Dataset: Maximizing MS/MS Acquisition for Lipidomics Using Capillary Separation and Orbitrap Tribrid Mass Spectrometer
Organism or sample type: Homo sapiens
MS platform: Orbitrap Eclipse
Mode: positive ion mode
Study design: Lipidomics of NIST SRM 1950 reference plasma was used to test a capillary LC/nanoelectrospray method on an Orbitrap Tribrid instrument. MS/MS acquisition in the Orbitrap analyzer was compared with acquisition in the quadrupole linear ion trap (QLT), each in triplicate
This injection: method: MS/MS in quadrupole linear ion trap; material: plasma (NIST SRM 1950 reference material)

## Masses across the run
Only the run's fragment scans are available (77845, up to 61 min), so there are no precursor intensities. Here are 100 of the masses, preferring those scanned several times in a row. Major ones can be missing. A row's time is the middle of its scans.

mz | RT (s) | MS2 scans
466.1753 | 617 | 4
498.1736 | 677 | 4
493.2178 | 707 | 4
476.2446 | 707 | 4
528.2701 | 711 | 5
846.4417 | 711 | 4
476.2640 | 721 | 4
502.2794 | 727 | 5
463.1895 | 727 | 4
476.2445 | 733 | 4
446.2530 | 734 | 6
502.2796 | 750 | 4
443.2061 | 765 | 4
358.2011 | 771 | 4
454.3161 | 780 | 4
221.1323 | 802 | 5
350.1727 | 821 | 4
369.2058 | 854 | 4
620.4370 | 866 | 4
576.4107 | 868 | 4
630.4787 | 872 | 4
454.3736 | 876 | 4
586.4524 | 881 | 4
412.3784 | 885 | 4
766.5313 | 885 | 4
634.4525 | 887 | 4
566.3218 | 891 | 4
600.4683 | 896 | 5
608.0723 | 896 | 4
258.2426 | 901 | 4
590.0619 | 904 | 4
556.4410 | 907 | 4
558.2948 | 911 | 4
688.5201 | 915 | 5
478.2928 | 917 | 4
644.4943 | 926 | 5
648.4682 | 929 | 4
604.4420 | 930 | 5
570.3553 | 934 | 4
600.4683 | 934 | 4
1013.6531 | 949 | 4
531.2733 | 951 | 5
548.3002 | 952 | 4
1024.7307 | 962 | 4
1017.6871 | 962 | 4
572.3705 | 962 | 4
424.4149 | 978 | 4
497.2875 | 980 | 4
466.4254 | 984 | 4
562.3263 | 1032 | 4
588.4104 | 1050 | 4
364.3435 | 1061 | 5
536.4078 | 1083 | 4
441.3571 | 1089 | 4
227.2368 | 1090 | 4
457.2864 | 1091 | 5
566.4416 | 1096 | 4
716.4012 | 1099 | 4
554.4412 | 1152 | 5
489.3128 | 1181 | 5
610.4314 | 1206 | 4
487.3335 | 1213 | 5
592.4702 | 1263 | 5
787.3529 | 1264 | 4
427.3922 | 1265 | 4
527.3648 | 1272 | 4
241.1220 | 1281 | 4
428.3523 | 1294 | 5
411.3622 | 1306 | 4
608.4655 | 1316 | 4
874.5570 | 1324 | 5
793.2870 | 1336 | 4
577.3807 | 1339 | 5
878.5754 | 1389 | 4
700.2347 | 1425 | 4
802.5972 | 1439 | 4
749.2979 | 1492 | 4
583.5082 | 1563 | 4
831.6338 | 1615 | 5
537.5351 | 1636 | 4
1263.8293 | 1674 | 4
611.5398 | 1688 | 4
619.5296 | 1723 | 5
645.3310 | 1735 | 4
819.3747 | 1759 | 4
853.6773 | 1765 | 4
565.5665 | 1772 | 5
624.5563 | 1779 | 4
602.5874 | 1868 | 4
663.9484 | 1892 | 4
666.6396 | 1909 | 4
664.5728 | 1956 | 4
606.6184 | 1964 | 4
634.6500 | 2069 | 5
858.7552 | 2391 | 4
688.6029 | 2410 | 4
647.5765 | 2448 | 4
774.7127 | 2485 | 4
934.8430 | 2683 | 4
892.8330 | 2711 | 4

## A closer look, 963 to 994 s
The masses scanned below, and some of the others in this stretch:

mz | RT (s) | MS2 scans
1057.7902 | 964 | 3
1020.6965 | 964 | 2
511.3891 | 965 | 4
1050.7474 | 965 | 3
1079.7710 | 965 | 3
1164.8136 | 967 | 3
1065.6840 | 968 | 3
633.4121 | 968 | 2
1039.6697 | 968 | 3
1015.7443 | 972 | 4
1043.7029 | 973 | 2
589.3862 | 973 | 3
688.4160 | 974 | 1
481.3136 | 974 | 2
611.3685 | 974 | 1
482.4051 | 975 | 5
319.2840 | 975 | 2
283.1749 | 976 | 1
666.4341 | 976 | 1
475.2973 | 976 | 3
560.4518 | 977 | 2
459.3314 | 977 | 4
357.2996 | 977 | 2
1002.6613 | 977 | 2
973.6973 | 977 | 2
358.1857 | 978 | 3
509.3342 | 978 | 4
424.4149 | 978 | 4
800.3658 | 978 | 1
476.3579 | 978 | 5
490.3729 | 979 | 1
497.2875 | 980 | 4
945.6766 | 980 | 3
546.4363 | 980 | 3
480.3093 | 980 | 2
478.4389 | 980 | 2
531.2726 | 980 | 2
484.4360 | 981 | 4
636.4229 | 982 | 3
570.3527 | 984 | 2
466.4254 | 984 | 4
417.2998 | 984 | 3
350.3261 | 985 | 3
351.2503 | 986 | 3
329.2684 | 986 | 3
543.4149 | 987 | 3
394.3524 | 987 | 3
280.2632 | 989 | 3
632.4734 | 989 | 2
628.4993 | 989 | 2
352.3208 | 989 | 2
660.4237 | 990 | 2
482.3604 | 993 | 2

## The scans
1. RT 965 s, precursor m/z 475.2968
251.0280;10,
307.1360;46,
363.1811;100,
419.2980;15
Ion formula C28H44O4P+; adduct and structure open. This scan alone may not settle the call. Some main peaks are unassigned, so the spectrum may be mixed.

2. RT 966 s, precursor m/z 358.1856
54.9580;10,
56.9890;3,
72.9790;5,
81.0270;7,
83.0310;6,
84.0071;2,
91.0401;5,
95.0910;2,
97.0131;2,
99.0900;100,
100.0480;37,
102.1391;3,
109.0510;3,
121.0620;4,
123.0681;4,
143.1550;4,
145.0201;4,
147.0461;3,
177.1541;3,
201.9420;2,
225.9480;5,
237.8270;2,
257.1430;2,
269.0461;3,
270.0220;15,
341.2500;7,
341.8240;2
Ion formula C17H28NO7+; adduct and structure open. This scan alone may not settle the call.

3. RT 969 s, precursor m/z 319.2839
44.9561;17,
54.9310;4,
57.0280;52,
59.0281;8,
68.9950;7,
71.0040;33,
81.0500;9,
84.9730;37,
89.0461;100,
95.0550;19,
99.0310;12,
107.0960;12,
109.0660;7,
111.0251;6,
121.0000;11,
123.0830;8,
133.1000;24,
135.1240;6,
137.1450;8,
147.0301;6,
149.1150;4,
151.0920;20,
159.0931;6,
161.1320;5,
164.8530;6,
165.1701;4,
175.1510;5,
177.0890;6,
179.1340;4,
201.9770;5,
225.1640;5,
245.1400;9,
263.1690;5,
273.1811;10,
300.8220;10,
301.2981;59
Ion formula C18H39O4+; adduct and structure open. This scan alone may not settle the call. Some main peaks are unassigned, so the spectrum may be mixed.

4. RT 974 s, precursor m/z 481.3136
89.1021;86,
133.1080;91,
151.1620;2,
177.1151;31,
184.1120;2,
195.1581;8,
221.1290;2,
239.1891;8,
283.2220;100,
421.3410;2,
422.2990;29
Tentative composition C23H47NO7P+. The selected precursor is its M+1 isotope peak.

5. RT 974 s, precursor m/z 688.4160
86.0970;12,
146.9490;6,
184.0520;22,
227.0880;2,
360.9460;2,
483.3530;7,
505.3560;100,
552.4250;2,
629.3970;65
Likely the lipid PC 25:1;O2 (C33H64NO10P, [M+Na]+). Estimated probability 0.80.
Peaks: 86.0970 C5H12N+

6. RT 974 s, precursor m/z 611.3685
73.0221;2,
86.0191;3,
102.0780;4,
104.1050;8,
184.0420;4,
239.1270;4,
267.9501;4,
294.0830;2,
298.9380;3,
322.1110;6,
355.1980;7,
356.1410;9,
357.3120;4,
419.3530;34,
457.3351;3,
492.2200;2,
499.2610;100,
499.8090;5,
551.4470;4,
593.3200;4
Tentative composition C31H57NaO8P+. Another ion of the same compound would help confirm this.

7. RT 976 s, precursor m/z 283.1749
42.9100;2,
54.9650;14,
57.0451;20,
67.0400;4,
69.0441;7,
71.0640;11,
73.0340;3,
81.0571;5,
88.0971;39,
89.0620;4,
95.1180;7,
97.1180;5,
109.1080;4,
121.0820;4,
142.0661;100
Tentative composition C12H27O7+. May be an in-source fragment.

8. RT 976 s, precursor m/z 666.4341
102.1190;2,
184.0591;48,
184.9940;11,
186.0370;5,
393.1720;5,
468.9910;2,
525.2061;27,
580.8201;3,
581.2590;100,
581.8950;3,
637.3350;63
Elutes with scan 5, and the two masses fit one molecule, C33H64NO10P, as [M+Na]+ there and [M+H]+ here. So this ion is probably C33H65NO10P+.

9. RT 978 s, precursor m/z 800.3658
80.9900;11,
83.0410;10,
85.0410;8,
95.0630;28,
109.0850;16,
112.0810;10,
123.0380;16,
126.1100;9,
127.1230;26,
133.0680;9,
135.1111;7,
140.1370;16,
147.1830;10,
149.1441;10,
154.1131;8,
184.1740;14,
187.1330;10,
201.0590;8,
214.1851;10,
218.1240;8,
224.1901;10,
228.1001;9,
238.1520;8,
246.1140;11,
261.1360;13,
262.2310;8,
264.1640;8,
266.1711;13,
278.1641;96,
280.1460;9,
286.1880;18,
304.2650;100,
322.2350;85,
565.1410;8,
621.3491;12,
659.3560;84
No formula scored well. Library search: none.

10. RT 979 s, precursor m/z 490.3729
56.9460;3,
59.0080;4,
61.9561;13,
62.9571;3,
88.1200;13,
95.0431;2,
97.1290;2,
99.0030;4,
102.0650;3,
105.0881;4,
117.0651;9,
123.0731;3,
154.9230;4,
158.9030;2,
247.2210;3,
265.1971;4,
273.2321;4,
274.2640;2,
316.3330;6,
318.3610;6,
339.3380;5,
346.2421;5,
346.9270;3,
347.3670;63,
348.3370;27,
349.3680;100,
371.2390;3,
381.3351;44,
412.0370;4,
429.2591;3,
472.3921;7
Candidate ion formulas, none certain: C26H52NO7+ 0.25. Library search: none.

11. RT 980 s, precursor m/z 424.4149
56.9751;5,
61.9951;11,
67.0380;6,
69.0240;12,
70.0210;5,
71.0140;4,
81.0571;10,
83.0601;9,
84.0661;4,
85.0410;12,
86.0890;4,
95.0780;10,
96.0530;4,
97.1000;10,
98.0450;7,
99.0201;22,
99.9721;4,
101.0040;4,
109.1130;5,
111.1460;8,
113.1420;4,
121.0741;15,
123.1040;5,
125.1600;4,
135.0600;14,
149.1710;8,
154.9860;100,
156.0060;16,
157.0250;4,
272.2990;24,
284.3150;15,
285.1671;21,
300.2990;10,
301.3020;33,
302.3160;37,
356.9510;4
Ion formula C27H54NO2+; adduct and structure open. This scan alone may not settle the call. Some main peaks are unassigned, so the spectrum may be mixed.

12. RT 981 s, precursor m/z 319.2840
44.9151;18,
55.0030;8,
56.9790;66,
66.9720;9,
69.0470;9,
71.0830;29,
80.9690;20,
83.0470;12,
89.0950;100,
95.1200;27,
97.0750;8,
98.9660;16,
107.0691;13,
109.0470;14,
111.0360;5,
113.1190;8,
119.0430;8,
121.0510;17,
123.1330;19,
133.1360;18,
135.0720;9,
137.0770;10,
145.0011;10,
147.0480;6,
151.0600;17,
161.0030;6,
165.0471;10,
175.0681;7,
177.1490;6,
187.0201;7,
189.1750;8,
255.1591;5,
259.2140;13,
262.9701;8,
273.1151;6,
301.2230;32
Ion formula C18H39O4+; adduct and structure open. This scan alone may not settle the call. Some main peaks are unassigned, so the spectrum may be mixed.

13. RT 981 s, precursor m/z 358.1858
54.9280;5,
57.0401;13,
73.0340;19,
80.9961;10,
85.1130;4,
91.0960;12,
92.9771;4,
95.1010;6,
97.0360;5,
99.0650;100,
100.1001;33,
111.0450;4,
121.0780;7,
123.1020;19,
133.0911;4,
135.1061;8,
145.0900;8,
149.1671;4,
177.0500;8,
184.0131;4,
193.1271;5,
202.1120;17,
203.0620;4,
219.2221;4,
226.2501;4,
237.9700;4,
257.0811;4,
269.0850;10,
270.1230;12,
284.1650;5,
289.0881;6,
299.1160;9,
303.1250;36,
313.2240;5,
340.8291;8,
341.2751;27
Tentative composition C17H28NO7+. This scan alone may not settle the call. Some main peaks are unassigned, so the spectrum may be mixed.

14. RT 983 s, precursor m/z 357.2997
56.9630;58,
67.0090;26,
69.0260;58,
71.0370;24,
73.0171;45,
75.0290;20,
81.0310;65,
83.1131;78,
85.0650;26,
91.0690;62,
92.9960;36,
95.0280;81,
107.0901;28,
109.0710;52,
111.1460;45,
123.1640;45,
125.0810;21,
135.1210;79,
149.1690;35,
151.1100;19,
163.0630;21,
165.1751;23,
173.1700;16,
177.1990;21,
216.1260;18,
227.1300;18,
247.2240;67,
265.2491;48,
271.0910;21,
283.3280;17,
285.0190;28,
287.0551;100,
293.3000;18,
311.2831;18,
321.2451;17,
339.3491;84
Tentative composition C21H41O4+. Some main peaks are unassigned, so the spectrum may be mixed.

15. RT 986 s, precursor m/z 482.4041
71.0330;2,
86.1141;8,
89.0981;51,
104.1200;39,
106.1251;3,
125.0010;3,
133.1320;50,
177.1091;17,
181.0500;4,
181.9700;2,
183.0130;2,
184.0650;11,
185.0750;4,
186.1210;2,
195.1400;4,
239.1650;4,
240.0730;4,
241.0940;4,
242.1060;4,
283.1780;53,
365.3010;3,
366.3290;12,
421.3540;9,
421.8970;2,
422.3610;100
Tentative composition C25H56NO7+. This scan alone may not settle the call.

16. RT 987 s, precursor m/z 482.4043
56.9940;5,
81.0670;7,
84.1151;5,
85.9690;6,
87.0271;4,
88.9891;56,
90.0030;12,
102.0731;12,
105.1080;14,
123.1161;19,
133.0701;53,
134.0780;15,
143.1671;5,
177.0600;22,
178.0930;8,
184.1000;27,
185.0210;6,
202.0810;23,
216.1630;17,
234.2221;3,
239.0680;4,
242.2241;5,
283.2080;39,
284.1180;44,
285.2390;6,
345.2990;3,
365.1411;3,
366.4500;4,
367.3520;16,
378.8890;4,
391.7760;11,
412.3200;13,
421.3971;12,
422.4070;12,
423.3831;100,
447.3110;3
Tentative composition C25H56NO7+. This scan alone may not settle the call. Some main peaks are unassigned, so the spectrum may be mixed.

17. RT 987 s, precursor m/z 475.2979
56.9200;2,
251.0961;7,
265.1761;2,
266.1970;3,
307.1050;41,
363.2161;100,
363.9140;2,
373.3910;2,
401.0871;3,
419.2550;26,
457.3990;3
Tentative composition C28H44O4P+. This scan alone may not settle the call. Some main peaks are unassigned, so the spectrum may be mixed.

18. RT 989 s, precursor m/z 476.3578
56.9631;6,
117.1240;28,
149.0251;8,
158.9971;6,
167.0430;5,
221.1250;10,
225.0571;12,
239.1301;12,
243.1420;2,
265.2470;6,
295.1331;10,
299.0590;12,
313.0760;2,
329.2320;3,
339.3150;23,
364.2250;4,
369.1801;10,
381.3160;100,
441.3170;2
Reads as siloxane background ion. This scan alone may not settle the call. Estimated probability 0.93.

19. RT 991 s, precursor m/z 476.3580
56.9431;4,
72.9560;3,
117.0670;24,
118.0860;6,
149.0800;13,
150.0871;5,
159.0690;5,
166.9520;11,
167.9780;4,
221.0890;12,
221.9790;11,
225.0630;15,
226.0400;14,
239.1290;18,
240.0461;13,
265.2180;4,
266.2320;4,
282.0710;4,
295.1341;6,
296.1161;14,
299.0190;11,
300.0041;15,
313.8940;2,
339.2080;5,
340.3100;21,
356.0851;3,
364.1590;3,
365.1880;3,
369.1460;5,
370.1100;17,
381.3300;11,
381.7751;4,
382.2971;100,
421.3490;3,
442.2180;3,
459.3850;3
Reads as siloxane background ion. This scan alone may not settle the call. Estimated probability 0.93.

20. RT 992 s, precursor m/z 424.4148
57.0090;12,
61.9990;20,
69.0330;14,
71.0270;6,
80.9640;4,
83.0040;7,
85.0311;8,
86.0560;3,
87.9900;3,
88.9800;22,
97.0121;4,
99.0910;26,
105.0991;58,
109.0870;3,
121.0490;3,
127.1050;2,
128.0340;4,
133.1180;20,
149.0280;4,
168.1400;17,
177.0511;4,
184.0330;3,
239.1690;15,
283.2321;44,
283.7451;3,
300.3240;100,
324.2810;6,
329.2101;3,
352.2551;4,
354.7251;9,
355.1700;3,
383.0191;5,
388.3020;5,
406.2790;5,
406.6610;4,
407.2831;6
Tentative composition C27H54NO2+.

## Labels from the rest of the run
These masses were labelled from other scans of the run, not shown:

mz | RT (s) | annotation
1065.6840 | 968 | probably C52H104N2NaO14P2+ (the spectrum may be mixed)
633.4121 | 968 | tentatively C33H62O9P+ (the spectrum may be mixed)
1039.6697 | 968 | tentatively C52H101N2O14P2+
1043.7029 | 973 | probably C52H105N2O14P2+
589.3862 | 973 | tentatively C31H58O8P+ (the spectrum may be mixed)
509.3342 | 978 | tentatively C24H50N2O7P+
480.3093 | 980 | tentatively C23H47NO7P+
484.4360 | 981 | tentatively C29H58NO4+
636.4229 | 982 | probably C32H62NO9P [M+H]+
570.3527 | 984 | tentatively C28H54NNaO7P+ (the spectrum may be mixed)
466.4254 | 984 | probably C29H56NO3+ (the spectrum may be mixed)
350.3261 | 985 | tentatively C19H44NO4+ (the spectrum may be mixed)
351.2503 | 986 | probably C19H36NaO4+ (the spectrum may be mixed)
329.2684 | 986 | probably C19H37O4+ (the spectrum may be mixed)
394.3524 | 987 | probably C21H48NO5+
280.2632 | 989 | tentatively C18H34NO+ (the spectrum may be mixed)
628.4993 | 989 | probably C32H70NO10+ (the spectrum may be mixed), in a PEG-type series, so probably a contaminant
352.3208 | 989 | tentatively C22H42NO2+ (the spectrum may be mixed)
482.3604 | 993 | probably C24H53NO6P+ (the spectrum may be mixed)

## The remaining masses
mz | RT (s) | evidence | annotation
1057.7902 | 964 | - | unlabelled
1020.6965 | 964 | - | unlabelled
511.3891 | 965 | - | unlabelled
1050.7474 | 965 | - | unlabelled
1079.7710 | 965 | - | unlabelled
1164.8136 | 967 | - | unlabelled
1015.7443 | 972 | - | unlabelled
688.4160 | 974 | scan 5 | likely PC 25:1;O2, C33H64NO10P [M+Na]+
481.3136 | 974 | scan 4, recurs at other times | perhaps an isotope peak of C23H47NO7P+ (perhaps background, or a peak's tail)
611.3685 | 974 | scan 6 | tentatively C31H57NaO8P+
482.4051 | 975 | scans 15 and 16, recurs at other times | tentatively C25H56NO7+ (perhaps background, or a peak's tail)
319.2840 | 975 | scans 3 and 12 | probably C18H39O4+ (the spectrum may be mixed)
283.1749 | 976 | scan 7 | tentatively C12H27O7+
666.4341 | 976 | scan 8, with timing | probably [M+H]+ of the molecule that gives 688.4160 (likely PC 25:1;O2)
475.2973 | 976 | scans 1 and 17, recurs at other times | probably C28H44O4P+ (the spectrum may be mixed) (perhaps background, or a peak's tail)
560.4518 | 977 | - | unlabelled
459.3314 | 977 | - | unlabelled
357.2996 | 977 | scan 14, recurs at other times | tentatively C21H41O4+ (the spectrum may be mixed) (perhaps background, or a peak's tail)
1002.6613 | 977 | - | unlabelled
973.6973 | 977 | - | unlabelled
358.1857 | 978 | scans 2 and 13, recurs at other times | probably C17H28NO7+ (perhaps background, or a peak's tail)
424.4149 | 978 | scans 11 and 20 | probably C27H54NO2+ (the spectrum may be mixed)
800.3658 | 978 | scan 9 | unlabelled
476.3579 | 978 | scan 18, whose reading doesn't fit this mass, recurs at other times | unlabelled (perhaps background, or a peak's tail)
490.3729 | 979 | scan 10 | unlabelled
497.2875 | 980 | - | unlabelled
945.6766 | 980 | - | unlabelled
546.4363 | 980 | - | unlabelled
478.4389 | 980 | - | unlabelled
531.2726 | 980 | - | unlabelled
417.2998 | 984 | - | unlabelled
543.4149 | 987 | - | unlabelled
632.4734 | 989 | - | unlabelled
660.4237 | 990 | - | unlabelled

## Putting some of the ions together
- At 974 s, 2 masses probably come from one molecule, likely PC 25:1;O2 (C33H64NO10P): 688.4160 [M+Na]+ and 666.4341 [M+H]+.